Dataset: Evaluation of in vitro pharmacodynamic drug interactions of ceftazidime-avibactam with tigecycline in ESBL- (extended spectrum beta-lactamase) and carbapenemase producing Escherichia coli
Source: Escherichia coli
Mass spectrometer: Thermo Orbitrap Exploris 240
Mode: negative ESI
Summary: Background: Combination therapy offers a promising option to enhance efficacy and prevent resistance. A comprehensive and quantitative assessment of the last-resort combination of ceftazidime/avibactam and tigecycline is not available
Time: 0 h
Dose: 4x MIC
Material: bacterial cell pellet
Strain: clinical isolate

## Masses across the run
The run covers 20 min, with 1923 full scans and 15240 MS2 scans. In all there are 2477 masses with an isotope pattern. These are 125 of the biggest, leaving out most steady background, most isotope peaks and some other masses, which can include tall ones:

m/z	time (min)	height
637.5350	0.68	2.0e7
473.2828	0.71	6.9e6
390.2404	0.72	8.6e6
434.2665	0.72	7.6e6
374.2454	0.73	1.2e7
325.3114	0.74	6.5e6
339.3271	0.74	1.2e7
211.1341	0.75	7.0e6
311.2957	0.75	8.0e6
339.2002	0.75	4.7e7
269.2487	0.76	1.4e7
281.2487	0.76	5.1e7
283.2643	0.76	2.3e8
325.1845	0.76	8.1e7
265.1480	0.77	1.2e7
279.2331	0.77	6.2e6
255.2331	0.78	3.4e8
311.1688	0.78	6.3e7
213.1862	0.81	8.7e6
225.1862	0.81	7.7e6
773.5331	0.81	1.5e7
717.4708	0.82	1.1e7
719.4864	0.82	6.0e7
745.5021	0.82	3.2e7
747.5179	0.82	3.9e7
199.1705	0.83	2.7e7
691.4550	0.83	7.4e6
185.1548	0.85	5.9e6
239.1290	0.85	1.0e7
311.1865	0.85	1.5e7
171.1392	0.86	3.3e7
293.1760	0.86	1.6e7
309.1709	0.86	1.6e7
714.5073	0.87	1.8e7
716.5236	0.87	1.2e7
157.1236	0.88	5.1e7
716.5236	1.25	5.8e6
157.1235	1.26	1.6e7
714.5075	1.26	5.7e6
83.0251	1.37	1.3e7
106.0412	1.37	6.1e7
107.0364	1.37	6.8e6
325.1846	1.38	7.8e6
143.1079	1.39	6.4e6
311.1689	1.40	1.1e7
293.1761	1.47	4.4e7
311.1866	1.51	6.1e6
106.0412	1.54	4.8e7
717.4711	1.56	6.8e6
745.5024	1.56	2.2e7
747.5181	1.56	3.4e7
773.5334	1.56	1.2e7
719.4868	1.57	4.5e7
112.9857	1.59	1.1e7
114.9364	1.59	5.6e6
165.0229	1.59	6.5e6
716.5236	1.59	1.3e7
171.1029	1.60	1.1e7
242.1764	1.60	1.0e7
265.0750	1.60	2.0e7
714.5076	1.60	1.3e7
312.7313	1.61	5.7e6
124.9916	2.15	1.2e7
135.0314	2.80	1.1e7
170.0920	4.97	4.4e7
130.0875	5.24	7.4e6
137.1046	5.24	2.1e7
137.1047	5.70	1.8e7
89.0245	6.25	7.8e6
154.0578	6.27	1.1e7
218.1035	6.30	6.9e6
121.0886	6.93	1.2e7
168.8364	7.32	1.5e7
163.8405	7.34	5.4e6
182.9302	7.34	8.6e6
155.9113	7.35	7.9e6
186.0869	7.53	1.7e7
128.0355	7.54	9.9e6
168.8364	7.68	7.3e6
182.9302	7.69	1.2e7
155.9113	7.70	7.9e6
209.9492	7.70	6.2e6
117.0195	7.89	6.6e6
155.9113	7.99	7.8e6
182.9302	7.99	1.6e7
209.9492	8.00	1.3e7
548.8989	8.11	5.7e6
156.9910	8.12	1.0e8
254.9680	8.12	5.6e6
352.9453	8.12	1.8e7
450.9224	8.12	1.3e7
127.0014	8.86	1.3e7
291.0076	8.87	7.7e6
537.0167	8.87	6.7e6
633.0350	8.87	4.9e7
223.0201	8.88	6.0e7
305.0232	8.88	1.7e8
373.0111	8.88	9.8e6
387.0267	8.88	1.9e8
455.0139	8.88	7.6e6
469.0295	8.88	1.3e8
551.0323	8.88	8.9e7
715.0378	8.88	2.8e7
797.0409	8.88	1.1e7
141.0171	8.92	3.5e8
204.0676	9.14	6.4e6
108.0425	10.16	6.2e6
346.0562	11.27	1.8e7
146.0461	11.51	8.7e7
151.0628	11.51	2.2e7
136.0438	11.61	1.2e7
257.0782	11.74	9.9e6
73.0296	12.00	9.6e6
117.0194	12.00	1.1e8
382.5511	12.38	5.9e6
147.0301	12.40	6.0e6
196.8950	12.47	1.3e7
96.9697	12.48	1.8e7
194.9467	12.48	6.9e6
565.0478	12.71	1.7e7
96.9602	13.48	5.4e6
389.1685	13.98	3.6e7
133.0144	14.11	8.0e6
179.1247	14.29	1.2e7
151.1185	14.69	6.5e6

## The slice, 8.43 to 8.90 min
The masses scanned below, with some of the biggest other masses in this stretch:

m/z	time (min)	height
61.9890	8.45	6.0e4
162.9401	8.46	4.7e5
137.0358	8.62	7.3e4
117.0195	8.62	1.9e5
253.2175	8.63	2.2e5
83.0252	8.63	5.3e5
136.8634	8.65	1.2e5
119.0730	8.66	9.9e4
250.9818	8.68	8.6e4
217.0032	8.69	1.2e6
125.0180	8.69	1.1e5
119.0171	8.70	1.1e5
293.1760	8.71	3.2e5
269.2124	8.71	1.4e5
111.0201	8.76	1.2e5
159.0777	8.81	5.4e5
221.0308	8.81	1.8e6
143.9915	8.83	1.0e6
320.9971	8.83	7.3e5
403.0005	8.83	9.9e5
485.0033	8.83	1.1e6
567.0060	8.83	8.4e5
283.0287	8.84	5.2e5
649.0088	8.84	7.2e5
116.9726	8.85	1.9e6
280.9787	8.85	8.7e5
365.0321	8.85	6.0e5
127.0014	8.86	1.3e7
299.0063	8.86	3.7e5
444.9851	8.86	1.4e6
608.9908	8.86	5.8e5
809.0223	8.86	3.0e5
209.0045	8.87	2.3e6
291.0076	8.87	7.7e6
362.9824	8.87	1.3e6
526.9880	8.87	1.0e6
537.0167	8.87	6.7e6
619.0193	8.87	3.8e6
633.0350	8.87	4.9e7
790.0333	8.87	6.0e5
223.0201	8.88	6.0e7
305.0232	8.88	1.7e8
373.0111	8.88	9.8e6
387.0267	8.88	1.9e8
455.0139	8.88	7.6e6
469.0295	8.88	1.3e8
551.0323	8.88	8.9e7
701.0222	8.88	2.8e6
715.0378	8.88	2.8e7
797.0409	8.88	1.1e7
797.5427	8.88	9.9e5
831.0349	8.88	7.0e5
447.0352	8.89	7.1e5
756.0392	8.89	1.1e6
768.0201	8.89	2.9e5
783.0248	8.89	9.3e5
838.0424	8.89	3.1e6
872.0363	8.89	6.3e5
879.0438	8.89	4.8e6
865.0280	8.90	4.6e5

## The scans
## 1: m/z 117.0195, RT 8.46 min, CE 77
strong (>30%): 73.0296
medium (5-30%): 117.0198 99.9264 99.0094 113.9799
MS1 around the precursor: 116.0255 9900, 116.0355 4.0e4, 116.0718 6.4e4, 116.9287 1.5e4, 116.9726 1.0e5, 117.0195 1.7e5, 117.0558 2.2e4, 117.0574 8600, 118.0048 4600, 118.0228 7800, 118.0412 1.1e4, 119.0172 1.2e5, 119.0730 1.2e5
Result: Composition C4H5O4-; not identified further.
Peak formulas, by exact mass:
- 73.0296 C3H5O2-
- 99.0094 C4H3O3-
- 117.0198 C4H5O4- precursor

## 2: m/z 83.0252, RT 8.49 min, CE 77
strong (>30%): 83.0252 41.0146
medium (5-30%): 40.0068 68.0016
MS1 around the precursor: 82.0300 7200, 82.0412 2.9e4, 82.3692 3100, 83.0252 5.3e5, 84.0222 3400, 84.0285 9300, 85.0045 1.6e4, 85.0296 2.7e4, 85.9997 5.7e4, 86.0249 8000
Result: Ion C3H3N2O-, likely [M-H]- of C3H4N2O; structure open.
Ranked candidates for C3H4N2O [M-H]-:
- N-cyanoacetamide, CC(=O)NC#N 0.43
- not listed 0.57
Peak formulas, by exact mass:
- 68.0016 C2N2O-•
- 83.0252 C3H3N2O- precursor

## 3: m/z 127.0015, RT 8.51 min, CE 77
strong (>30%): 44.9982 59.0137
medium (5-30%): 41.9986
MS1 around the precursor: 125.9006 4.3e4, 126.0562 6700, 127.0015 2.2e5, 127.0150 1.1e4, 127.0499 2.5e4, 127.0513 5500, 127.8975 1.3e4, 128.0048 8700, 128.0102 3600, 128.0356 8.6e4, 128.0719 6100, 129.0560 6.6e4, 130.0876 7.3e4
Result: Probably not a sample metabolite as such: salt cluster ion, C3H4O4Na-.

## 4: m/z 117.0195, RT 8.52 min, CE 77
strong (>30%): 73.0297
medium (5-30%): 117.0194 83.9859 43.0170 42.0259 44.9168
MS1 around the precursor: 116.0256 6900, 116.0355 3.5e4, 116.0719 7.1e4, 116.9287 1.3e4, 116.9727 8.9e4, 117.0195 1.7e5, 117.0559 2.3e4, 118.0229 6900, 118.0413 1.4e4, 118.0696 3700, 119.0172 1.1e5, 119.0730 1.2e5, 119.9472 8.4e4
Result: Composition C4H5O4-; not identified further.
Peak formulas, by exact mass:
- 73.0297 C3H5O2-
- 117.0194 C4H5O4- precursor

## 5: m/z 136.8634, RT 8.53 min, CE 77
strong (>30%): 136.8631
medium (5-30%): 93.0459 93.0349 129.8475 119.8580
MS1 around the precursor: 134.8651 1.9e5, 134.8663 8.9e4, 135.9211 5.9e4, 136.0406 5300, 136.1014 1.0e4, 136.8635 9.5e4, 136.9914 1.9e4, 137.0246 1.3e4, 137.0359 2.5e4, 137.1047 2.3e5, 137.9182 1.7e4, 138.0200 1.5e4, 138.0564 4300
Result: Likely inorganic or metal-containing ion. This scan alone may not settle the call. The spectrum may be mixed.

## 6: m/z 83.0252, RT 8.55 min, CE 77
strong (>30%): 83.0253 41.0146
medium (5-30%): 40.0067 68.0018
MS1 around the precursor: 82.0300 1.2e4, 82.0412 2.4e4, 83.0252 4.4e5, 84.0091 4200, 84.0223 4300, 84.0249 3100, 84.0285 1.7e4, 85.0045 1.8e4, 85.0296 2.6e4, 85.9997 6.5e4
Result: Ion C3H3N2O-, likely [M-H]- of C3H4N2O; structure open.
Ranked candidates for C3H4N2O [M-H]-:
- N-cyanoacetamide, CC(=O)NC#N 0.43
- not listed 0.57
Peak formulas, by exact mass:
- 68.0018 C2N2O-•
- 83.0253 C3H3N2O- precursor

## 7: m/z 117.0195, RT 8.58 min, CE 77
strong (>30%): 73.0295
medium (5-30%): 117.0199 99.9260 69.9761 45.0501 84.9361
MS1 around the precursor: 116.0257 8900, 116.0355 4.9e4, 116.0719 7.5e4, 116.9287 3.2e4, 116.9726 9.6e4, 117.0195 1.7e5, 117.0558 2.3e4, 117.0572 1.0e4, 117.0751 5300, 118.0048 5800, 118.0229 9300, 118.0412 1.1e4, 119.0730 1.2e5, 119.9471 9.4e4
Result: [M-H]- of C4H6O4; a weak lead is Methylmalonic acid, CC(C(=O)O)C(=O)O or something close to it. The spectrum may be mixed.
Ranked candidates for C4H6O4 [M-H]-:
- Methylmalonic acid, CC(C(=O)O)C(=O)O 0.41
- Succinic acid, O=C(O)CCC(=O)O 0.12
- 2-hydroxy-3-oxobutanoic acid, CC(=O)C(O)C(=O)O 0.03
- not listed 0.44
Peak formulas, by exact mass:
- 73.0295 C3H5O2-
- 117.0199 C4H5O4- precursor

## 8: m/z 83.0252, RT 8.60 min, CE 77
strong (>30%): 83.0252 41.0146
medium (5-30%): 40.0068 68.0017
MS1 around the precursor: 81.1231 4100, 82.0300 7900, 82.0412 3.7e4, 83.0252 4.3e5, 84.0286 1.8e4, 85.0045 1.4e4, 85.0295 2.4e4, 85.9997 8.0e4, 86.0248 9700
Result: Ion C3H3N2O-, likely [M-H]- of C3H4N2O; structure open.
Ranked candidates for C3H4N2O [M-H]-:
- N-cyanoacetamide, CC(=O)NC#N 0.43
- not listed 0.57
Peak formulas, by exact mass:
- 68.0017 C2N2O-•
- 83.0252 C3H3N2O- precursor

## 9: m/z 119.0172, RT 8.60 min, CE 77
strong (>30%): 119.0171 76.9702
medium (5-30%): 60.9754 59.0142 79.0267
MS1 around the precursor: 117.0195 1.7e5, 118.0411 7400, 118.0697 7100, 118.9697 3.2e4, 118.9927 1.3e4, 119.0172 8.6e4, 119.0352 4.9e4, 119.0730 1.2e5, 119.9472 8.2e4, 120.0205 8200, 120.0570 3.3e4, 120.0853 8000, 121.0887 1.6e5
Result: Tentative composition C4H7O2S-. This scan alone may not settle the call. The spectrum may be mixed.
Ranked candidates for C4H8O2S [M-H]-:
- 3-(Methylthio)propionic acid, CSCCC(=O)O 0.23
- not listed 0.77
Peak formulas, by exact mass:
- 59.0142 C2H3O2-
- 60.9754 CHOS-
- 76.9702 CHO2S-
- 119.0171 C4H7O2S- precursor

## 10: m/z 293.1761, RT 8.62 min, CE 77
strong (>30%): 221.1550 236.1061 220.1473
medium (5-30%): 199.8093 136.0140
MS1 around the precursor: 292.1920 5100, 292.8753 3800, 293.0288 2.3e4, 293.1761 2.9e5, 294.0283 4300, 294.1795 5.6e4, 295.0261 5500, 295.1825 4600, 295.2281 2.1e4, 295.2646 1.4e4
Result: Formula candidates: C17H25O4-, score 0.90. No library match.

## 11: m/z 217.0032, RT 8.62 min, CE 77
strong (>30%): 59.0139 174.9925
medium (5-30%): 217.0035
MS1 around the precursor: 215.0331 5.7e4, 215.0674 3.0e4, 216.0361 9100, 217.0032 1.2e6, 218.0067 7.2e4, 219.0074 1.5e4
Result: Neutral losses: C2H2O to 174.9925. No formula scored well. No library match.

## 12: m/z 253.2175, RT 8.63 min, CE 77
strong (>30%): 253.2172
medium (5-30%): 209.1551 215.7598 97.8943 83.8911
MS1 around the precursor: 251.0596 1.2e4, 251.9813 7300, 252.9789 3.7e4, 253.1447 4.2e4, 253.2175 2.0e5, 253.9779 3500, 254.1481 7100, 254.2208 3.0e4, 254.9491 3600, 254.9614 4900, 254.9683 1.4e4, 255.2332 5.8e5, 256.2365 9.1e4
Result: Ion C16H29O2-, likely [M-H]- of C16H30O2; structure open.

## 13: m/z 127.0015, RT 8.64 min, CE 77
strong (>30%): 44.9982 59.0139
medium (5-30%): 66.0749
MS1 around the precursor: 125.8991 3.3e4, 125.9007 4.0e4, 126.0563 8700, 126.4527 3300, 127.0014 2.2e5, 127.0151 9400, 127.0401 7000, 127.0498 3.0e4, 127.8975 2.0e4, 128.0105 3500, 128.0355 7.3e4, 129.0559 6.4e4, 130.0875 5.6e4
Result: Probably not a sample metabolite as such: salt cluster ion, C3H4O4Na-. This scan alone may not settle the call.

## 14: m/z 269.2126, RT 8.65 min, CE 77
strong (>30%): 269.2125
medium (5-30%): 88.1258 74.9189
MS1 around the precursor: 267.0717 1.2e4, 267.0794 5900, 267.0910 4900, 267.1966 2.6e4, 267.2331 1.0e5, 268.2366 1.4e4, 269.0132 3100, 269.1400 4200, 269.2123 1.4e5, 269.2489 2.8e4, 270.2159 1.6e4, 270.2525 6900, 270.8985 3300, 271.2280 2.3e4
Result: Tentative composition C16H29O3-. This scan alone may not settle the call.

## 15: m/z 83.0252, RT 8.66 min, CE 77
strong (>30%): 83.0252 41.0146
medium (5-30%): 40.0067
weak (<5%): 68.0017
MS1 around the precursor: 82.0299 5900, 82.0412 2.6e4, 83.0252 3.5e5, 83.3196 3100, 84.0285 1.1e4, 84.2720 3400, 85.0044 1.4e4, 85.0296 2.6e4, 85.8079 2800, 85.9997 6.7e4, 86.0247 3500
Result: Ion C3H3N2O-, likely [M-H]- of C3H4N2O; structure open.
Ranked candidates for C3H4N2O [M-H]-:
- N-cyanoacetamide, CC(=O)NC#N 0.43
- not listed 0.57
Peak formulas, by exact mass:
- 68.0017 C2N2O-•
- 83.0252 C3H3N2O- precursor

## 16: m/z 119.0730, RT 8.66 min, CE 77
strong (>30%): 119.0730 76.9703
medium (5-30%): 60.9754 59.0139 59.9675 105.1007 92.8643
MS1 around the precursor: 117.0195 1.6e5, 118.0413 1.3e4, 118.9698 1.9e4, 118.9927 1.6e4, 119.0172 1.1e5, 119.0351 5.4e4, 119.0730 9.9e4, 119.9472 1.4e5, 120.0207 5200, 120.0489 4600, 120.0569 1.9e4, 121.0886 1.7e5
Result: Likely inorganic or metal-containing ion. This scan alone may not settle the call. The spectrum may be mixed.

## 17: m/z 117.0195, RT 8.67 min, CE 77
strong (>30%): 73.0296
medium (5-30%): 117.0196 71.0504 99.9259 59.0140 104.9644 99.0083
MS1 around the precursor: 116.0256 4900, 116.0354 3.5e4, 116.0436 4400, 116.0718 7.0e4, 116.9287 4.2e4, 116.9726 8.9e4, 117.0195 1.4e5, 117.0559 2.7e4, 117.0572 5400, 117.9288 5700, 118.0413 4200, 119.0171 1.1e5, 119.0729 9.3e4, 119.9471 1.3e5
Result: Ion C4H5O4-, likely [M-H]- of C4H6O4; structure open.
Ranked candidates for C4H6O4 [M-H]-:
- Succinic acid, O=C(O)CCC(=O)O 0.22
- Methylmalonic acid, CC(C(=O)O)C(=O)O 0.03
- not listed 0.75
Peak formulas, by exact mass:
- 59.0140 C2H3O2-
- 73.0296 C3H5O2-
- 99.0083 C4H3O3-
- 117.0196 C4H5O4- precursor

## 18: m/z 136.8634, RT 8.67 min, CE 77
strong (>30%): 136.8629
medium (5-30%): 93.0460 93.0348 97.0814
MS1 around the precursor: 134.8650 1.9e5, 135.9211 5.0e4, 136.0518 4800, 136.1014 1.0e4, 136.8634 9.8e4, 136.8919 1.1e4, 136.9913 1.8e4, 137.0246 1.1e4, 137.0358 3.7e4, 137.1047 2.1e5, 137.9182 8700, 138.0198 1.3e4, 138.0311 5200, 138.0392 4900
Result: Likely inorganic or metal-containing ion. This scan alone may not settle the call. The spectrum may be mixed.

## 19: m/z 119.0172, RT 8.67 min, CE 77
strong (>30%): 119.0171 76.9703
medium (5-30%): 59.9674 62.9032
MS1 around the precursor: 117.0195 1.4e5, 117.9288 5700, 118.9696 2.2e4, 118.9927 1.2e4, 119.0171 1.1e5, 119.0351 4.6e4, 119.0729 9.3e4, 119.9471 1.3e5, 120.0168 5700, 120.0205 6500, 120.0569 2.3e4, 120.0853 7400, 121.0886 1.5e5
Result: Tentative composition C4H7O2S-. The spectrum may be mixed.
Ranked candidates for C4H8O2S [M-H]-:
- 3-(Methylthio)propionic acid, CSCCC(=O)O 0.11
- not listed 0.89
Peak formulas, by exact mass:
- 76.9703 CHO2S-
- 119.0171 C4H7O2S- precursor

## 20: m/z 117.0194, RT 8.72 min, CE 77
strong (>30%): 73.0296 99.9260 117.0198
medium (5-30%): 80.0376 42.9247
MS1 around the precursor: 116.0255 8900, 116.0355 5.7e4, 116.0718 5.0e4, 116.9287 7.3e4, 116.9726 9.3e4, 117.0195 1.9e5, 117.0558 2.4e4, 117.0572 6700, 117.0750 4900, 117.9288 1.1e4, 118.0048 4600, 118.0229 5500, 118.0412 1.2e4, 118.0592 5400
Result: Composition C4H5O4-; not identified further.
Peak formulas, by exact mass:
- 73.0296 C3H5O2-
- 117.0198 C4H5O4- precursor

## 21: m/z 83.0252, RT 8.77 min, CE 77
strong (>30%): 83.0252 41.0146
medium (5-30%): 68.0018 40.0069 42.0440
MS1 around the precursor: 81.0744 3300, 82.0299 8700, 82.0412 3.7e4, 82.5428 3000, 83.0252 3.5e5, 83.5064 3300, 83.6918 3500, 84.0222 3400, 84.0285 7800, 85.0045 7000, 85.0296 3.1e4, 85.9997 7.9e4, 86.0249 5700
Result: Ion C3H3N2O-, likely [M-H]- of C3H4N2O; structure open.
Ranked candidates for C3H4N2O [M-H]-:
- N-cyanoacetamide, CC(=O)NC#N 0.43
- not listed 0.57
Peak formulas, by exact mass:
- 68.0018 C2N2O-•
- 83.0252 C3H3N2O- precursor

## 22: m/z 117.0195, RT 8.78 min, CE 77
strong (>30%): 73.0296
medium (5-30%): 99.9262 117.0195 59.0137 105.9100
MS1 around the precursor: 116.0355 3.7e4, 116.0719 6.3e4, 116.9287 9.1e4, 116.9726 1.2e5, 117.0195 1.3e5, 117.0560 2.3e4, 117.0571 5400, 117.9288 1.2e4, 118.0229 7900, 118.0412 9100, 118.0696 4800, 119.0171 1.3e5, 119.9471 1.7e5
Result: Composition C4H5O4-; not identified further.
Peak formulas, by exact mass:
- 59.0137 C2H3O2-
- 73.0296 C3H5O2-
- 117.0195 C4H5O4- precursor

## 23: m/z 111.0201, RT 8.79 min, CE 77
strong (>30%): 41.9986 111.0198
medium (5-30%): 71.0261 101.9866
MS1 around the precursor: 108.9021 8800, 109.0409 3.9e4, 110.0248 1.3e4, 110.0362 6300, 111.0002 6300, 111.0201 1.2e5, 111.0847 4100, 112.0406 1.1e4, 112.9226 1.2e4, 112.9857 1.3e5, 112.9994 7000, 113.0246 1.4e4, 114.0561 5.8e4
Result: Composition C4H3N2O2-; not identified further.
Peak formulas, by exact mass:
- 41.9986 CNO-
- 111.0198 C4H3N2O2- precursor

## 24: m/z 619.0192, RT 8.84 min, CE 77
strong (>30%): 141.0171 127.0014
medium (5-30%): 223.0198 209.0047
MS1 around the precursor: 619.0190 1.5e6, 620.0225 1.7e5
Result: Formula only (level 4): C15H19F3N2O19S, [M-H]-.
Peak formulas, by exact mass:
- 127.0014 C3H2F3O2-
- 141.0171 C4H4F3O2-

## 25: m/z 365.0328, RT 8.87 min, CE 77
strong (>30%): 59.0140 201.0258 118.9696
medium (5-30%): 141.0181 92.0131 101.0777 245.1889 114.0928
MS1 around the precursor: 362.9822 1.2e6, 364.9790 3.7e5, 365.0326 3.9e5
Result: Formula candidates: C10H14N4O7PS-, score 0.47. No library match.

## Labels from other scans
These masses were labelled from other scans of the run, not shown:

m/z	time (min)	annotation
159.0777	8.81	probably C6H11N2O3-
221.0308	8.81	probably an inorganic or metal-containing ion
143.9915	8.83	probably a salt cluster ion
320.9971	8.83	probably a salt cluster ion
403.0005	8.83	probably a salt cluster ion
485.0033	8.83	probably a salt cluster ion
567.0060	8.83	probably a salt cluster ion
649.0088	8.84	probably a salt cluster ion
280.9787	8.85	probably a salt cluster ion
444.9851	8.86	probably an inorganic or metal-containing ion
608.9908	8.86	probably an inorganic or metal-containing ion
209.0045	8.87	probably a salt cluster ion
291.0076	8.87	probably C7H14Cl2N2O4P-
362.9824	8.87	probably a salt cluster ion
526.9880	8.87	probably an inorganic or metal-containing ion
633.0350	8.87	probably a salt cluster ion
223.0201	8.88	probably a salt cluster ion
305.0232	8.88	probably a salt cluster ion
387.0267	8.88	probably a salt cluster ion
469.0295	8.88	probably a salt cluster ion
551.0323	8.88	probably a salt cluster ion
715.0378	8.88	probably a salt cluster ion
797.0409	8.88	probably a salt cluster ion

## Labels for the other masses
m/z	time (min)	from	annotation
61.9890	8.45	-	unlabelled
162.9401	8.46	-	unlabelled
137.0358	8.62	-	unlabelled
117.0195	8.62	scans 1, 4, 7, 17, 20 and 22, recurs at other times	tentatively Methylmalonic acid or an isomer, C4H6O4 [M-H]- (the spectrum may be mixed) (perhaps background, or a peak's tail)
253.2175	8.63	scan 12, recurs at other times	probably C16H30O2 [M-H]- (perhaps background, or a peak's tail)
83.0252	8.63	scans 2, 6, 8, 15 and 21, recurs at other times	probably C3H4N2O [M-H]- (perhaps background, or a peak's tail)
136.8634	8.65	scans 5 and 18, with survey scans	probably an isotope peak of 134.8663
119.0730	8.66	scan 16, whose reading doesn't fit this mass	unlabelled
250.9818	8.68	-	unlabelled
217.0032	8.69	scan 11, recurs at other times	unlabelled (perhaps background, or a peak's tail)
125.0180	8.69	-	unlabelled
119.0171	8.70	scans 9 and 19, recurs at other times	tentatively C4H7O2S- (the spectrum may be mixed) (perhaps background, or a peak's tail)
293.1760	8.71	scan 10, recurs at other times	unlabelled (perhaps background, or a peak's tail)
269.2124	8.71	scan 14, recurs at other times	tentatively C16H29O3- (perhaps background, or a peak's tail)
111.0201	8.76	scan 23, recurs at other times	C4H3N2O2- (perhaps background, or a peak's tail)
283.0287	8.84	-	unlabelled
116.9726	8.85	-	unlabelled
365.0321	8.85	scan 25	unlabelled
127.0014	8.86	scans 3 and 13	probably a salt cluster ion
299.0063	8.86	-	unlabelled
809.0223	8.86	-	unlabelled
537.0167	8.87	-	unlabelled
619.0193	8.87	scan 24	probably C15H19F3N2O19S [M-H]-
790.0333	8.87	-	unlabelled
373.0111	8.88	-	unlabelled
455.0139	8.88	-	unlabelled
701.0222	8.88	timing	probably [M-H+CH3COONa]- of the molecule that gives 619.0193 (C15H19F3N2O19S)
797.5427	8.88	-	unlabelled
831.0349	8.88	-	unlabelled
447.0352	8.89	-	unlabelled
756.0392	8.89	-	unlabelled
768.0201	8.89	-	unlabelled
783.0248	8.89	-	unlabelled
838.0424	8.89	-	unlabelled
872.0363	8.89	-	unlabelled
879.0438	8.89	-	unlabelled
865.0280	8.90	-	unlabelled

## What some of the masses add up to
- At 8.87 min, 2 masses probably come from one molecule, C15H19F3N2O19S: 619.0193 [M-H]- and 701.0222 [M-H+CH3COONa]-.